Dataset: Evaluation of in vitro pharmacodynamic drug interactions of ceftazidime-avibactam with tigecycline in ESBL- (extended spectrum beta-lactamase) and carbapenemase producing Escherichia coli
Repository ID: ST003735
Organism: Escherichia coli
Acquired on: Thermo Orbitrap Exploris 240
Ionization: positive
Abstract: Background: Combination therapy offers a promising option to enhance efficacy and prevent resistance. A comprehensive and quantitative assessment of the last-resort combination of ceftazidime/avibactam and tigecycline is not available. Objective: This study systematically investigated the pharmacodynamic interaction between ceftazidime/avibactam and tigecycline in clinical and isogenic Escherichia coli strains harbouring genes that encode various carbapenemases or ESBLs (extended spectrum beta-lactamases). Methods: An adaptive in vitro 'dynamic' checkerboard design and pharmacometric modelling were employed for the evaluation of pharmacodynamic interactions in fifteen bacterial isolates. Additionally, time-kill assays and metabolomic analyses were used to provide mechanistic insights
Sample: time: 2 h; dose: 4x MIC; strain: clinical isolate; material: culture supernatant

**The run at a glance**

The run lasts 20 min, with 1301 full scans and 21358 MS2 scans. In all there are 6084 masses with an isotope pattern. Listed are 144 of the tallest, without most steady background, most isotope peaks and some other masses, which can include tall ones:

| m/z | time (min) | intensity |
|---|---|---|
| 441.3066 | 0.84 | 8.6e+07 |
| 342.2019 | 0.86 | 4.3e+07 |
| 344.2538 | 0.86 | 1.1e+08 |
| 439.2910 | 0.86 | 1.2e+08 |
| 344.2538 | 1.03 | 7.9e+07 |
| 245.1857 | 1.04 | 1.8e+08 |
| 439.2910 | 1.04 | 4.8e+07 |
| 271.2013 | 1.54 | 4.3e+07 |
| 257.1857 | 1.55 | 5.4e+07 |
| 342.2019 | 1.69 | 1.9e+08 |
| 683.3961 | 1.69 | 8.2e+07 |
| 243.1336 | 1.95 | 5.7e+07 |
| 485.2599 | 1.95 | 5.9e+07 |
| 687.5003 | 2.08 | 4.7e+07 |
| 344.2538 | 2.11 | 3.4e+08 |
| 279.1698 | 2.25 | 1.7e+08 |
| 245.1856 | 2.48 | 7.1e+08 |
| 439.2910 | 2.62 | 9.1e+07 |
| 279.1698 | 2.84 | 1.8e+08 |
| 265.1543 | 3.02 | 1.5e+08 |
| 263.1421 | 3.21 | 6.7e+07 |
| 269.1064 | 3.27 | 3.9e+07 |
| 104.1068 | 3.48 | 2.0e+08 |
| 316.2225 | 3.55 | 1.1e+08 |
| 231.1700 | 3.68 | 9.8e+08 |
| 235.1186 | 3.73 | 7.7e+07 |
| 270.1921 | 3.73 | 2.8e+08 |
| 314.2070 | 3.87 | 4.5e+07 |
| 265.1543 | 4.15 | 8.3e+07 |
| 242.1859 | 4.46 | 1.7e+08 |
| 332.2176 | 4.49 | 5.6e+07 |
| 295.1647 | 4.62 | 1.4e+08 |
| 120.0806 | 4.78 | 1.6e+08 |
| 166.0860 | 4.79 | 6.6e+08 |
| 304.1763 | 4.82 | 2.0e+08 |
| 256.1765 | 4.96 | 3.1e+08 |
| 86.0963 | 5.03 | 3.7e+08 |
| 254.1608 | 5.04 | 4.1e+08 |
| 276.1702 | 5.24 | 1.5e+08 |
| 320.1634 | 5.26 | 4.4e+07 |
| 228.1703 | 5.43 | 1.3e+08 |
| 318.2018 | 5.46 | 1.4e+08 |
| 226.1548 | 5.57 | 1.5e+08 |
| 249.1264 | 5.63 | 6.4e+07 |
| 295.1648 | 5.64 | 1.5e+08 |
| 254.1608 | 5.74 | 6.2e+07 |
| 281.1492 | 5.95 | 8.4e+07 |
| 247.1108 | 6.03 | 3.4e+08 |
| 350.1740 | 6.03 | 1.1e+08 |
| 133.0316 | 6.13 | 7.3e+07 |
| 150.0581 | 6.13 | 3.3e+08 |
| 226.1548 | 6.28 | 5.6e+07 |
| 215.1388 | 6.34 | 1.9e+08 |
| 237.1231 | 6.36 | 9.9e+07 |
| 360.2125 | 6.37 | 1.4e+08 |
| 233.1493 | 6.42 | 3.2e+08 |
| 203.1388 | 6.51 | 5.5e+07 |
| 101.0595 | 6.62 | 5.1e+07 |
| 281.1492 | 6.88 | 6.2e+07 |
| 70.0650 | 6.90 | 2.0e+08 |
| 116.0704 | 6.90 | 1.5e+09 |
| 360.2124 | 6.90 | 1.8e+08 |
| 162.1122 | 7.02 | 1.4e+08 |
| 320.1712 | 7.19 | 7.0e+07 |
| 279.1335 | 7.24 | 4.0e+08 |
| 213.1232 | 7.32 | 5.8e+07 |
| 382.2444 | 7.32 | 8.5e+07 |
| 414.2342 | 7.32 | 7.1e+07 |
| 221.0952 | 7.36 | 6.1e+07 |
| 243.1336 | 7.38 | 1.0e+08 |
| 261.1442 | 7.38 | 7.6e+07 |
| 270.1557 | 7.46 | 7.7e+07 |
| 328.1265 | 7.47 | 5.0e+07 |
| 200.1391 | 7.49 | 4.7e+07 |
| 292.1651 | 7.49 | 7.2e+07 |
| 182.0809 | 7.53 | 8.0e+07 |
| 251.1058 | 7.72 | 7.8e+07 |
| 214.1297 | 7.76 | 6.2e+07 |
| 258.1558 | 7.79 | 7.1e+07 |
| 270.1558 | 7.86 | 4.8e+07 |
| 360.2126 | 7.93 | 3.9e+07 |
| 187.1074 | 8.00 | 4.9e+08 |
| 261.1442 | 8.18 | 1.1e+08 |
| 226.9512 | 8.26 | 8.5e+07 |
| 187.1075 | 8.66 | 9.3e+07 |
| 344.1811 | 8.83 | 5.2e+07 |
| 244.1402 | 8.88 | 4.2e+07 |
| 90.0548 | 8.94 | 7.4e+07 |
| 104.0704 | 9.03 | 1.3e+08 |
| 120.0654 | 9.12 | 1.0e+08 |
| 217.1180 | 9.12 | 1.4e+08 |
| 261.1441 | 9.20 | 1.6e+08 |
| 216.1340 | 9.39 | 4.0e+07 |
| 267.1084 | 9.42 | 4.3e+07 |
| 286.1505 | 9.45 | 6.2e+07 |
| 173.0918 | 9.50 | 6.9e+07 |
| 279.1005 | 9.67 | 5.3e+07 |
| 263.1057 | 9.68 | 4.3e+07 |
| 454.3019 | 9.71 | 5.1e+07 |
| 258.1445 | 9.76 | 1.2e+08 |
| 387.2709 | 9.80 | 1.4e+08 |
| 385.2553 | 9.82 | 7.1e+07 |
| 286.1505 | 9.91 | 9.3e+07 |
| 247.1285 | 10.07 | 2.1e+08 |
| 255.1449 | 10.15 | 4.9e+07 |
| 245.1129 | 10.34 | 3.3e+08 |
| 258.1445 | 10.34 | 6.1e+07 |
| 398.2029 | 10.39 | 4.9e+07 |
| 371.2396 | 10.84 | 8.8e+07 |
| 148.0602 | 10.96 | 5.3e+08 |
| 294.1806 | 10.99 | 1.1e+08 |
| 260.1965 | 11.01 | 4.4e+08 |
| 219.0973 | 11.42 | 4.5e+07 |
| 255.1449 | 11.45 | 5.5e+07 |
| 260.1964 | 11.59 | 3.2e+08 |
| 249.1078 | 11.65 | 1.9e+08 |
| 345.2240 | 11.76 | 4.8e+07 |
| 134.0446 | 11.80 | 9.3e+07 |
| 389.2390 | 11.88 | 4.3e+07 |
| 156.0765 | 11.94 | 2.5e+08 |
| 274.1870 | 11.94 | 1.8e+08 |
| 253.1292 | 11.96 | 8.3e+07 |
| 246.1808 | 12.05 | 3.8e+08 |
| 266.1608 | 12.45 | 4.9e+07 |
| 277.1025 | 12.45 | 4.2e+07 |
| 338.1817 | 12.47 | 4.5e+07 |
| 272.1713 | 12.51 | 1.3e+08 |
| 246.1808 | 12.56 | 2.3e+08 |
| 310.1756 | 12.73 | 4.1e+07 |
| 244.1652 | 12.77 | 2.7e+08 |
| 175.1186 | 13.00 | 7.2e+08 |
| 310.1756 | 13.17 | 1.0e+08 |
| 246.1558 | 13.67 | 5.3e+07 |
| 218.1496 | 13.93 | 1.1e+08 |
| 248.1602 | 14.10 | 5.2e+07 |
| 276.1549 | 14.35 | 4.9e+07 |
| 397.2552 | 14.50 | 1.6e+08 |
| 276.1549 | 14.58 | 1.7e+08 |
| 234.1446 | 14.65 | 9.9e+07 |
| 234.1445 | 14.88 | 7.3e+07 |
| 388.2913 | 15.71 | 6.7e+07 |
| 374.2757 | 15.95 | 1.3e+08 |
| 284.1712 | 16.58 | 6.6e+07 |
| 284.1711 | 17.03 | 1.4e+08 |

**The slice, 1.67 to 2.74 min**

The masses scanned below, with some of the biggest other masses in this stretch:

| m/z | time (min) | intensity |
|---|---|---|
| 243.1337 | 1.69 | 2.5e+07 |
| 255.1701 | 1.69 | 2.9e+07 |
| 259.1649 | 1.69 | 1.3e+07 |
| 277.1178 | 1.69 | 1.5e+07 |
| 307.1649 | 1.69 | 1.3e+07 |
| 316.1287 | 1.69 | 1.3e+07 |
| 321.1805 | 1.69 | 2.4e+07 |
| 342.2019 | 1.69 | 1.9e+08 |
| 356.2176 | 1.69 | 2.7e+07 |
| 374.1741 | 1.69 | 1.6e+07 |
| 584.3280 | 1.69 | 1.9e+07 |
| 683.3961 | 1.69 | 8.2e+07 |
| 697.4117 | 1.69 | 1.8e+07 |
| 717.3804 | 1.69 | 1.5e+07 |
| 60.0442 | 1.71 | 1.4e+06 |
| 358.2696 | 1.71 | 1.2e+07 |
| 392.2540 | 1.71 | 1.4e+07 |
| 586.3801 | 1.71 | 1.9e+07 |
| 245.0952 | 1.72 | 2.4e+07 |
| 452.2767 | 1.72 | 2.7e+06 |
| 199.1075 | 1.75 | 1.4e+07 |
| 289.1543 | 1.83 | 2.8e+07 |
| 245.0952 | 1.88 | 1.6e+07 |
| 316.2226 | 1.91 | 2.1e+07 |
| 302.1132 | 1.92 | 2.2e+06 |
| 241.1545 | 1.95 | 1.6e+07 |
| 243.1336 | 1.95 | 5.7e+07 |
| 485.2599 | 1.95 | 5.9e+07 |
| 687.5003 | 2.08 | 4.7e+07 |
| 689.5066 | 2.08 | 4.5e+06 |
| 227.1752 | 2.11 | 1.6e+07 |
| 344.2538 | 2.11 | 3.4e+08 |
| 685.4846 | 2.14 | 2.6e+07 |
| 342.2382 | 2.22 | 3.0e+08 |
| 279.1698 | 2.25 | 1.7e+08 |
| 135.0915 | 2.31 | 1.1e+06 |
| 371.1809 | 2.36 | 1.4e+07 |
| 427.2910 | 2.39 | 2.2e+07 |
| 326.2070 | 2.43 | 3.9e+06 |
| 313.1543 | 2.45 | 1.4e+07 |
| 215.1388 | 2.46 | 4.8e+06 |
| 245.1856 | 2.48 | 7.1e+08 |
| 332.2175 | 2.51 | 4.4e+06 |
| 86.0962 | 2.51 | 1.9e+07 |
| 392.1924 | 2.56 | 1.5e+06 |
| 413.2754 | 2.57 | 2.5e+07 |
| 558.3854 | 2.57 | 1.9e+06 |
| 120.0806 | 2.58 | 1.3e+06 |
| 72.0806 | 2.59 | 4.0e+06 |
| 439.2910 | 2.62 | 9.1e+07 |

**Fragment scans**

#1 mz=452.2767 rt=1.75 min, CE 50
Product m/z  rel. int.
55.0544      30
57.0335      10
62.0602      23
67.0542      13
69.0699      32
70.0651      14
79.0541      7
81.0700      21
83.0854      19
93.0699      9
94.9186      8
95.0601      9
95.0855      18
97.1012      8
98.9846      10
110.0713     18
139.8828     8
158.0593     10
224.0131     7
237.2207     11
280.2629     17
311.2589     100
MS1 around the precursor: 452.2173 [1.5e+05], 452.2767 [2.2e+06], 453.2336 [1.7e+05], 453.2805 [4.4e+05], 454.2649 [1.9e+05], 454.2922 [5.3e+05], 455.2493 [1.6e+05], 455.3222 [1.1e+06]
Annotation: lysophosphatidylethanolamine; LPE 16:1; C21H42NO7P; [M+H]+.
Peaks:
- m/z 280.2629 C18H34NO+ (C3H9O6P lost)
- m/z 237.2207 C16H29O+
- m/z 158.0593 C10H8NO+
- m/z 98.9846 H4O4P+
- m/z 97.1012 C7H13+
- m/z 95.0855 C7H11+
- m/z 93.0699 C7H9+
- m/z 83.0854 C6H11+
- m/z 81.0700 C6H9+
- m/z 79.0541 C6H7+
- m/z 70.0651 C4H8N+
- m/z 69.0699 C5H9+
- m/z 67.0542 C5H7+
- m/z 62.0602 C2H8NO+
- m/z 57.0335 C3H5O+
- m/z 55.0544 C4H7+

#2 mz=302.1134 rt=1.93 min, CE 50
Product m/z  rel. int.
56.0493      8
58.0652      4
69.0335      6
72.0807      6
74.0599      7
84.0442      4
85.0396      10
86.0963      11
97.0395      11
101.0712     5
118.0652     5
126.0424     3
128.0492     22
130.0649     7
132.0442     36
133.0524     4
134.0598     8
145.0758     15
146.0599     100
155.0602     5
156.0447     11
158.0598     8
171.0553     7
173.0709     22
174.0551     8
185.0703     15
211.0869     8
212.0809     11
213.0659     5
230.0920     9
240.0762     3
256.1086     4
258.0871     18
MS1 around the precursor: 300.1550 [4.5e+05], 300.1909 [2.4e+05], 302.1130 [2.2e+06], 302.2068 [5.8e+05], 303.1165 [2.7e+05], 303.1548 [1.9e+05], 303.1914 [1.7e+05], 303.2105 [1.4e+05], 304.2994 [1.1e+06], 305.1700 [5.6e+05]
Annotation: Likely formula C15H15N3O4 ([M+H]+, ion C15H16N3O4+).
Peaks:
- m/z 258.0871 C13H12N3O3+ (C2H4O lost)
- m/z 256.1086 C14H14N3O2+ (CH2O2 lost)
- m/z 230.0920 C12H12N3O2+ (C3H4O2 lost)
- m/z 213.0659 C12H9N2O2+ (C3H7NO2 lost)
- m/z 212.0809 C12H10N3O+ (C3H6O3 lost)
- m/z 211.0869 C13H11N2O+ (C2H5NO3 lost)
- m/z 185.0703 C11H9N2O+ (C4H7NO3 lost)
- m/z 174.0551 C10H8NO2+ (C5H8N2O2 lost)
- m/z 173.0709 C10H9N2O+ (C5H7NO3 lost)
- m/z 171.0553 C10H7N2O+ (C5H9NO3 lost)
- m/z 158.0598 C10H8NO+ (C5H8N2O3 lost)
- m/z 156.0447 C10H6NO+ (C5H10N2O3 lost)
- m/z 155.0602 C10H7N2+ (C5H9NO4 lost)
- m/z 146.0599 C9H8NO+ (C6H8N2O3 lost)
- m/z 145.0758 C9H9N2+ (C6H7NO4 lost)
- m/z 134.0598 C8H8NO+ (C7H8N2O3 lost)
- m/z 132.0442 C8H6NO+ (C7H10N2O3 lost)
- m/z 130.0649 C9H8N+ (C6H8N2O4 lost)
- m/z 128.0492 C9H6N+ (C6H10N2O4 lost)
- m/z 118.0652 C8H8N+ (C7H8N2O4 lost)
- m/z 101.0712 C4H9N2O+
- m/z 97.0395 C4H5N2O+
- m/z 85.0396 C3H5N2O+
- m/z 84.0442 C4H6NO+
- m/z 74.0599 C3H8NO+
- m/z 72.0807 C4H10N+
- m/z 69.0335 C4H5O+
- m/z 58.0652 C3H8N+
- m/z 56.0493 C3H6N+

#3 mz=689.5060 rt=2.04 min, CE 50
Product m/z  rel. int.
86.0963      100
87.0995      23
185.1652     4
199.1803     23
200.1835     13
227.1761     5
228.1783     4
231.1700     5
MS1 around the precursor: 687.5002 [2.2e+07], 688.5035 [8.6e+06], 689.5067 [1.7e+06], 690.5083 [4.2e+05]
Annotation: Formula candidates: C38H70N2NaO7+ 0.32. Low-mass fragments fit 86.0963 C5H12N+.

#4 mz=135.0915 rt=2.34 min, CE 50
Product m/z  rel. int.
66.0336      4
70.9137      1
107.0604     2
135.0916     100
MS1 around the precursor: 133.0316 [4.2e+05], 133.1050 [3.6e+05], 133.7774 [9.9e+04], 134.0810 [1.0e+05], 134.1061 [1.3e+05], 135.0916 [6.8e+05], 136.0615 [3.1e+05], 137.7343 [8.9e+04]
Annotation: Likely formula C8H10N2 ([M+H]+, ion C8H11N2+).
Structure candidates for C8H10N2 [M+H]+, most likely first:
- 6,7-Dihydro-5-methyl-5H-cyclopenta[b]pyrazine, CC1CCc2nccnc21 (0.35)
- other (0.65)
Peaks:
- m/z 135.0916 C8H11N2+ (precursor)
- m/z 107.0604 C6H7N2+ (C2H4 lost)
- m/z 66.0336 C4H4N+ (C4H7N lost)

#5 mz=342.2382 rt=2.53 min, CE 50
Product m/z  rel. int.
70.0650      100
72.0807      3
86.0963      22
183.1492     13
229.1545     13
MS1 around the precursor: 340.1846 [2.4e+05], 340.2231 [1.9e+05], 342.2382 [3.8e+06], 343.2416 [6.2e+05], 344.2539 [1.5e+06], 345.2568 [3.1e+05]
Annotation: [M+H]+ of diprotin A (C17H31N3O4); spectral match. C1(C(=O)NC(C(=O)O)C(C)CC)CCCN1C(=O)C(N)C(C)CC Stereochemistry is not determined.
Peaks:
- m/z 229.1545 C11H21N2O3+ (C6H11NO lost)
- m/z 183.1492 C10H19N2O+ (C7H13NO3 lost)
- m/z 86.0963 C5H12N+
- m/z 70.0650 C4H8N+

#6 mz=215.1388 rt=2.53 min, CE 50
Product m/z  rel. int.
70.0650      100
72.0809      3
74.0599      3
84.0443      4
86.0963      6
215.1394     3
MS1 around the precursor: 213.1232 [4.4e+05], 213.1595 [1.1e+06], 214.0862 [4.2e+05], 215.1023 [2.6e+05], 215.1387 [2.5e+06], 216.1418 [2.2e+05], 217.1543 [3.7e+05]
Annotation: Level 3: C10H18N2O3 | [M+H]+ | H-Pro-Val-OH or isomer | CC(C)C(NC(=O)C1CCCN1)C(=O)O.
Peaks:
- m/z 215.1394 C10H19N2O3+ (precursor)
- m/z 86.0963 C5H12N+ (C5H7NO3 lost)
- m/z 84.0443 C4H6NO+ (C6H13NO2 lost)
- m/z 74.0599 C3H8NO+ (C7H11NO2 lost)
- m/z 72.0809 C4H10N+ (C6H9NO3 lost)
- m/z 70.0650 C4H8N+ (C6H11NO3 lost)

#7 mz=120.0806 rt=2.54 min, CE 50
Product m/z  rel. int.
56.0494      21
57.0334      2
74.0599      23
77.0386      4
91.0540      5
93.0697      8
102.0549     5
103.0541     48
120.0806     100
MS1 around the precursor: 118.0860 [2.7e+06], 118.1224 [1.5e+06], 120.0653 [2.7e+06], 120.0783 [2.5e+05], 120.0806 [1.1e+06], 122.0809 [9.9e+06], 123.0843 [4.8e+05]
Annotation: The ion is C8H10N+.
Peaks:
- m/z 120.0806 C8H10N+ (precursor)
- m/z 103.0541 C8H7+ (NH3 lost)
- m/z 93.0697 C7H9+ (HCN lost)
- m/z 91.0540 C7H7+ (CH3N lost)
- m/z 77.0386 C6H5+ (C2H5N lost)
- m/z 56.0494 C3H6N+ (C5H4 lost)

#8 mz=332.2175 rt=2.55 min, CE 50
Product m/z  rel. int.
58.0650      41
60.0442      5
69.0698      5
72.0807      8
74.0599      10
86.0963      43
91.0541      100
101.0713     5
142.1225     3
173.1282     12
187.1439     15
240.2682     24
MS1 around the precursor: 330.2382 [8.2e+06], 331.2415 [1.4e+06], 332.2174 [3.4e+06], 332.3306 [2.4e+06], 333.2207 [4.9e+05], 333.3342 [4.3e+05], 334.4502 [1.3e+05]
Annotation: Likely formula C15H29N3O5 ([M+H]+, ion C15H30N3O5+).
Structure candidates for C15H29N3O5 [M+H]+, most likely first:
- Ile-Thr-Val, CCC(C)C(N)C(=O)NC(C(=O)NC(C(=O)O)C(C)C)C(C)O (0.50)
- Leu-Thr-Val, CC(C)CC(N)C(=O)NC(C(=O)NC(C(=O)O)C(C)C)C(C)O (0.08)
- other (0.42)
Peaks:
- m/z 187.1439 C9H19N2O2+ (C6H11NO3 lost)
- m/z 173.1282 C8H17N2O2+ (C7H13NO3 lost)
- m/z 101.0713 C4H9N2O+
- m/z 91.0541 C7H7+
- m/z 86.0963 C5H12N+
- m/z 74.0599 C3H8NO+
- m/z 72.0807 C4H10N+
- m/z 69.0698 C5H9+
- m/z 60.0442 C2H6NO+
- m/z 58.0650 C3H8N+

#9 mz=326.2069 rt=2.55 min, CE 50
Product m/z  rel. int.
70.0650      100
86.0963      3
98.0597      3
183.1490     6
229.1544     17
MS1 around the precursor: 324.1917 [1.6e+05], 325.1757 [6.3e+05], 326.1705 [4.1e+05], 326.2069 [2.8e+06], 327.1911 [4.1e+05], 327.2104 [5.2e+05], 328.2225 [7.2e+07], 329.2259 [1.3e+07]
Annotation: The ion is C16H28N3O4+.
Peaks:
- m/z 229.1544 C11H21N2O3+ (C5H7NO lost)
- m/z 183.1490 C10H19N2O+ (C6H9NO3 lost)
- m/z 70.0650 C4H8N+

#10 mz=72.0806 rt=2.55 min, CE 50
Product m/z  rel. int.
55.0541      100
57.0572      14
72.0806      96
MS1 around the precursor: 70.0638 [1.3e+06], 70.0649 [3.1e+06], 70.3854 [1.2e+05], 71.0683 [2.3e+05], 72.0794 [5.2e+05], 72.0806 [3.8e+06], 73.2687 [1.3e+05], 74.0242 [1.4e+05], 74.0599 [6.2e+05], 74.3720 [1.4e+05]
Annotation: The ion is C4H10N+. May be an in-source fragment.
Peaks:
- m/z 72.0806 C4H10N+ (precursor)
- m/z 55.0541 C4H7+ (NH3 lost)

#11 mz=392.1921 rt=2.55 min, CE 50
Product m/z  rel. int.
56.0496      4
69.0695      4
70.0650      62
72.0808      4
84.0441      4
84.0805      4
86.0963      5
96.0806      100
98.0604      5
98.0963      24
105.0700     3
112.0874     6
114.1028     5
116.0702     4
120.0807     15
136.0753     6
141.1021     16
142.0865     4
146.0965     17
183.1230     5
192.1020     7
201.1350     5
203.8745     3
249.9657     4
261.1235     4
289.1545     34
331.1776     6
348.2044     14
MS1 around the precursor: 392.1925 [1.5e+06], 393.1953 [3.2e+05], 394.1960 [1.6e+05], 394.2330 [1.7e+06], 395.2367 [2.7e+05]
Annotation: Best ion formula, uncertain: C18H26N5O5+.
Peaks:
- m/z 289.1545 C16H21N2O3+ (C2H5N3O2 lost)
- m/z 261.1235 C14H17N2O3+ (C4H9N3O2 lost)
- m/z 201.1350 C8H17N4O2+ (C10H9NO3 lost)
- m/z 192.1020 C11H14NO2+
- m/z 183.1230 C8H15N4O+
- m/z 146.0965 C10H12N+
- m/z 141.1021 C7H13N2O+
- m/z 136.0753 C8H10NO+
- m/z 120.0807 C8H10N+
- m/z 114.1028 C5H12N3+
- m/z 112.0874 C5H10N3+
- m/z 98.0963 C6H12N+
- m/z 98.0604 C5H8NO+
- m/z 96.0806 C6H10N+
- m/z 86.0963 C5H12N+
- m/z 72.0808 C4H10N+
- m/z 70.0650 C4H8N+
- m/z 69.0695 C5H9+

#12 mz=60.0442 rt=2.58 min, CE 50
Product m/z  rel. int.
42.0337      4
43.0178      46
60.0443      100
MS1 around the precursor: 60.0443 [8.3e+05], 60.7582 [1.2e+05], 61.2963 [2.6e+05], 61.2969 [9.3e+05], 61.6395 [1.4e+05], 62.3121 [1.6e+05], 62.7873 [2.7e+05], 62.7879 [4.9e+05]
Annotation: The ion is C2H6NO+. Likely class: Carboximidic acids and derivatives.
Peaks:
- m/z 60.0443 C2H6NO+ (precursor)
- m/z 43.0178 C2H3O+ (NH3 lost)
- m/z 42.0337 C2H4N+ (H2O lost)

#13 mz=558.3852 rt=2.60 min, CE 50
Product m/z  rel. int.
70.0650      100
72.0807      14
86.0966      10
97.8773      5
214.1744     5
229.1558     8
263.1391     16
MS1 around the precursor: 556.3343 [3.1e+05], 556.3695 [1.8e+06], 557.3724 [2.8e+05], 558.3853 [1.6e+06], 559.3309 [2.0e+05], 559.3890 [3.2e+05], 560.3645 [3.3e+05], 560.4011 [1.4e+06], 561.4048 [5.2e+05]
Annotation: Low-mass fragments fit 86.0966 C5H12N+, 72.0807 C4H10N+, 70.0650 C4H8N+.

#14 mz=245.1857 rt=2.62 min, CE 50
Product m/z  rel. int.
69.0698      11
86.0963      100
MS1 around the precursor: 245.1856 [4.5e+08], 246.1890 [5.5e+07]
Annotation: Likely formula C12H24N2O3 ([M+H]+, ion C12H25N2O3+). Likely class: Carboxylic acids and derivatives.
Structure candidates for C12H24N2O3 [M+H]+, most likely first:
- Isoleucylisoleucine, CCC(C)C(N)C(=O)NC(C(=O)O)C(C)CC (0.06)
- Leucylleucine, CC(C)CC(N)C(=O)NC(CC(C)C)C(=O)O (0.05)
- H-Leu-Ile-OH, CCC(C)C(NC(=O)C(N)CC(C)C)C(=O)O (0.05)
- H-Ile-Leu-OH, CCC(C)C(N)C(=O)NC(CC(C)C)C(=O)O (0.04)
- other (0.80)
Peaks:
- m/z 86.0963 C5H12N+ (C7H13NO3 lost)
- m/z 69.0698 C5H9+ (C7H16N2O3 lost)

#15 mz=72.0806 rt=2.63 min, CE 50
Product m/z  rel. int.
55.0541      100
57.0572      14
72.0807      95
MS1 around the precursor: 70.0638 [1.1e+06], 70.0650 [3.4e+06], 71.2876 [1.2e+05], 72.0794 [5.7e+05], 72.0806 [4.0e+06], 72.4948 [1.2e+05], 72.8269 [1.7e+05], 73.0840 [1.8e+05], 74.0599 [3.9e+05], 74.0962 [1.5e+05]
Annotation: The ion is C4H10N+. May be an in-source fragment.
Peaks:
- m/z 72.0807 C4H10N+ (precursor)
- m/z 55.0541 C4H7+ (NH3 lost)

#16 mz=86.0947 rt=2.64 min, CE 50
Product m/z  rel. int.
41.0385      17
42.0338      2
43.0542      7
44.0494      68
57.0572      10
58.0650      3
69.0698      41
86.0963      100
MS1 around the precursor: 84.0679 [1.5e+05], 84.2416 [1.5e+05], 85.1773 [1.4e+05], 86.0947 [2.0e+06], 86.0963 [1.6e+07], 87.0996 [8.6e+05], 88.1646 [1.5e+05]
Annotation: Likely formula C5H11N ([M+H]+, ion C5H12N+).
Structure candidates for C5H11N [M+H]+, most likely first:
- Piperidine, C1CCNCC1 (0.11)
- other (0.89)
Peaks:
- m/z 86.0963 C5H12N+ (precursor)
- m/z 69.0698 C5H9+ (NH3 lost)
- m/z 58.0650 C3H8N+ (C2H4 lost)
- m/z 44.0494 C2H6N+ (C3H6 lost)
- m/z 43.0542 C3H7+ (C2H5N lost)
- m/z 41.0385 C3H5+ (C2H7N lost)

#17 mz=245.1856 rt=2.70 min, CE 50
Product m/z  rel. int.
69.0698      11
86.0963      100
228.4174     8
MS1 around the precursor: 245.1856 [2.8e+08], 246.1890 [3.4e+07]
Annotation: Likely formula C12H24N2O3 ([M+H]+, ion C12H25N2O3+). Likely class: Carboxylic acids and derivatives.
Structure candidates for C12H24N2O3 [M+H]+, most likely first:
- Isoleucylisoleucine, CCC(C)C(N)C(=O)NC(C(=O)O)C(C)CC (0.06)
- Leucylleucine, CC(C)CC(N)C(=O)NC(CC(C)C)C(=O)O (0.05)
- H-Leu-Ile-OH, CCC(C)C(NC(=O)C(N)CC(C)C)C(=O)O (0.05)
- H-Ile-Leu-OH, CCC(C)C(N)C(=O)NC(CC(C)C)C(=O)O (0.04)
- other (0.80)
Peaks:
- m/z 86.0963 C5H12N+ (C7H13NO3 lost)
- m/z 69.0698 C5H9+ (C7H16N2O3 lost)

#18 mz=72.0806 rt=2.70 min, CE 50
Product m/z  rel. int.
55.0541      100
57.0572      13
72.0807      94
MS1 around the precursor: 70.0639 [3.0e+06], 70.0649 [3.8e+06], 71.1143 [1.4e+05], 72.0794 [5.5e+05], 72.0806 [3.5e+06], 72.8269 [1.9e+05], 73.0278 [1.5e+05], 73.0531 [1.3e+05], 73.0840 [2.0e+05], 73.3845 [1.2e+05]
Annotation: The ion is C4H10N+. May be an in-source fragment.
Peaks:
- m/z 72.0807 C4H10N+ (precursor)
- m/z 55.0541 C4H7+ (NH3 lost)

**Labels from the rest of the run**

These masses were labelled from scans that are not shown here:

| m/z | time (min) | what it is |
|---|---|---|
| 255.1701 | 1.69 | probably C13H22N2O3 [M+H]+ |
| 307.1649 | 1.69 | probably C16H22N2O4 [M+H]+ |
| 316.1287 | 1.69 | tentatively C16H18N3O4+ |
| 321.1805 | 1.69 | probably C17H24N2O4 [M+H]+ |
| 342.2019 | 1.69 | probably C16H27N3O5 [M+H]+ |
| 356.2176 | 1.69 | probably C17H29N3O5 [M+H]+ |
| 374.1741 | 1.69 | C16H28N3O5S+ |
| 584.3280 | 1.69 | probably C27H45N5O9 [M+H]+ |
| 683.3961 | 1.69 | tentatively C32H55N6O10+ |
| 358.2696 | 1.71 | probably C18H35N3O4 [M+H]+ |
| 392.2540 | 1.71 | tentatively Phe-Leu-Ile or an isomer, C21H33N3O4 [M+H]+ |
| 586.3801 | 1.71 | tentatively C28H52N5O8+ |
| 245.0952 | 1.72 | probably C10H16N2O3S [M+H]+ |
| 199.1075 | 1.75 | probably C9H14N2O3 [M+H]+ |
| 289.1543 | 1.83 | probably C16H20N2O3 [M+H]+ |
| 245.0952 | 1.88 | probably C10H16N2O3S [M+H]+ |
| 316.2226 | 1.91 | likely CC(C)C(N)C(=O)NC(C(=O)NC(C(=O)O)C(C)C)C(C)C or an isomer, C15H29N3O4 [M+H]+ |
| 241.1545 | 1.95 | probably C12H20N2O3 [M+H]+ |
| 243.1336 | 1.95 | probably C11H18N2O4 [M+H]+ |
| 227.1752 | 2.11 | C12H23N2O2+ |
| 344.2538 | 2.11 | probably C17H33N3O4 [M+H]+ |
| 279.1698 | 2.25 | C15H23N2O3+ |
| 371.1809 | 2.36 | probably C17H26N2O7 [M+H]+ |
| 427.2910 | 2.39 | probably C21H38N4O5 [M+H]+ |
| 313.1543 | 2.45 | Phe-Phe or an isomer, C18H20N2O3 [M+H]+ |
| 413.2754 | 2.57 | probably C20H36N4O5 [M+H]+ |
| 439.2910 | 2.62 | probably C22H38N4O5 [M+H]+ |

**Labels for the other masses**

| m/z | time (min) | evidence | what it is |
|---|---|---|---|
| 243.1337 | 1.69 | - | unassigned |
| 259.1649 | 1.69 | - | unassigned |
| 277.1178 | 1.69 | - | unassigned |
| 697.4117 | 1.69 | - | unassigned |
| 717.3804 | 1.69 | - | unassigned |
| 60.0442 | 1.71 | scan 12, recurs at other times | C2H6NO+ (perhaps background, or a peak's tail) |
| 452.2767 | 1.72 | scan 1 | LPE 16:1, C21H42NO7P [M+H]+ |
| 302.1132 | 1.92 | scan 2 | probably C15H15N3O4 [M+H]+ |
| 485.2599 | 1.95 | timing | probably [2M+H]+ of the molecule that gives 243.1336 (C11H18N2O4) |
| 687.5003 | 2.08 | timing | probably [2M+H]+ of the molecule that gives 344.2538 (C17H33N3O4) |
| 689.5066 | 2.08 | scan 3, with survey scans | probably an isotope peak of 687.5003 |
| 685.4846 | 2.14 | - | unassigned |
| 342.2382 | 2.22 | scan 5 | putatively diprotin A or an isomer, C17H31N3O4 [M+H]+ |
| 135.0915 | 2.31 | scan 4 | probably C8H10N2 [M+H]+ |
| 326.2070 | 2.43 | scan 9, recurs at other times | C16H28N3O4+ (perhaps background, or a peak's tail) |
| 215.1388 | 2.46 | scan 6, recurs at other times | tentatively H-Pro-Val-OH or an isomer, C10H18N2O3 [M+H]+ (perhaps background, or a peak's tail) |
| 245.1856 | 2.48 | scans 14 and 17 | probably C12H24N2O3 [M+H]+ |
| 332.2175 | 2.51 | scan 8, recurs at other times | probably C15H29N3O5 [M+H]+ (perhaps background, or a peak's tail) |
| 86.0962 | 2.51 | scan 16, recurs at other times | probably C5H11N [M+H]+ (perhaps background, or a peak's tail) |
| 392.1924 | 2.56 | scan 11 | tentatively C18H26N5O5+ |
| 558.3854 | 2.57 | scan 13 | unassigned |
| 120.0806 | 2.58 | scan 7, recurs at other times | C8H10N+ (perhaps background, or a peak's tail) |
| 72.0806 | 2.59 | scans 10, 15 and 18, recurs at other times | C4H10N+ (perhaps background, or a peak's tail) |

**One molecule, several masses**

- At 1.95 min, 2 masses probably come from one molecule, C11H18N2O4: 243.1336 [M+H]+ and 485.2599 [2M+H]+.
- At 2.11 min, 2 masses probably come from one molecule, C17H33N3O4: 344.2538 [M+H]+ and 687.5003 [2M+H]+.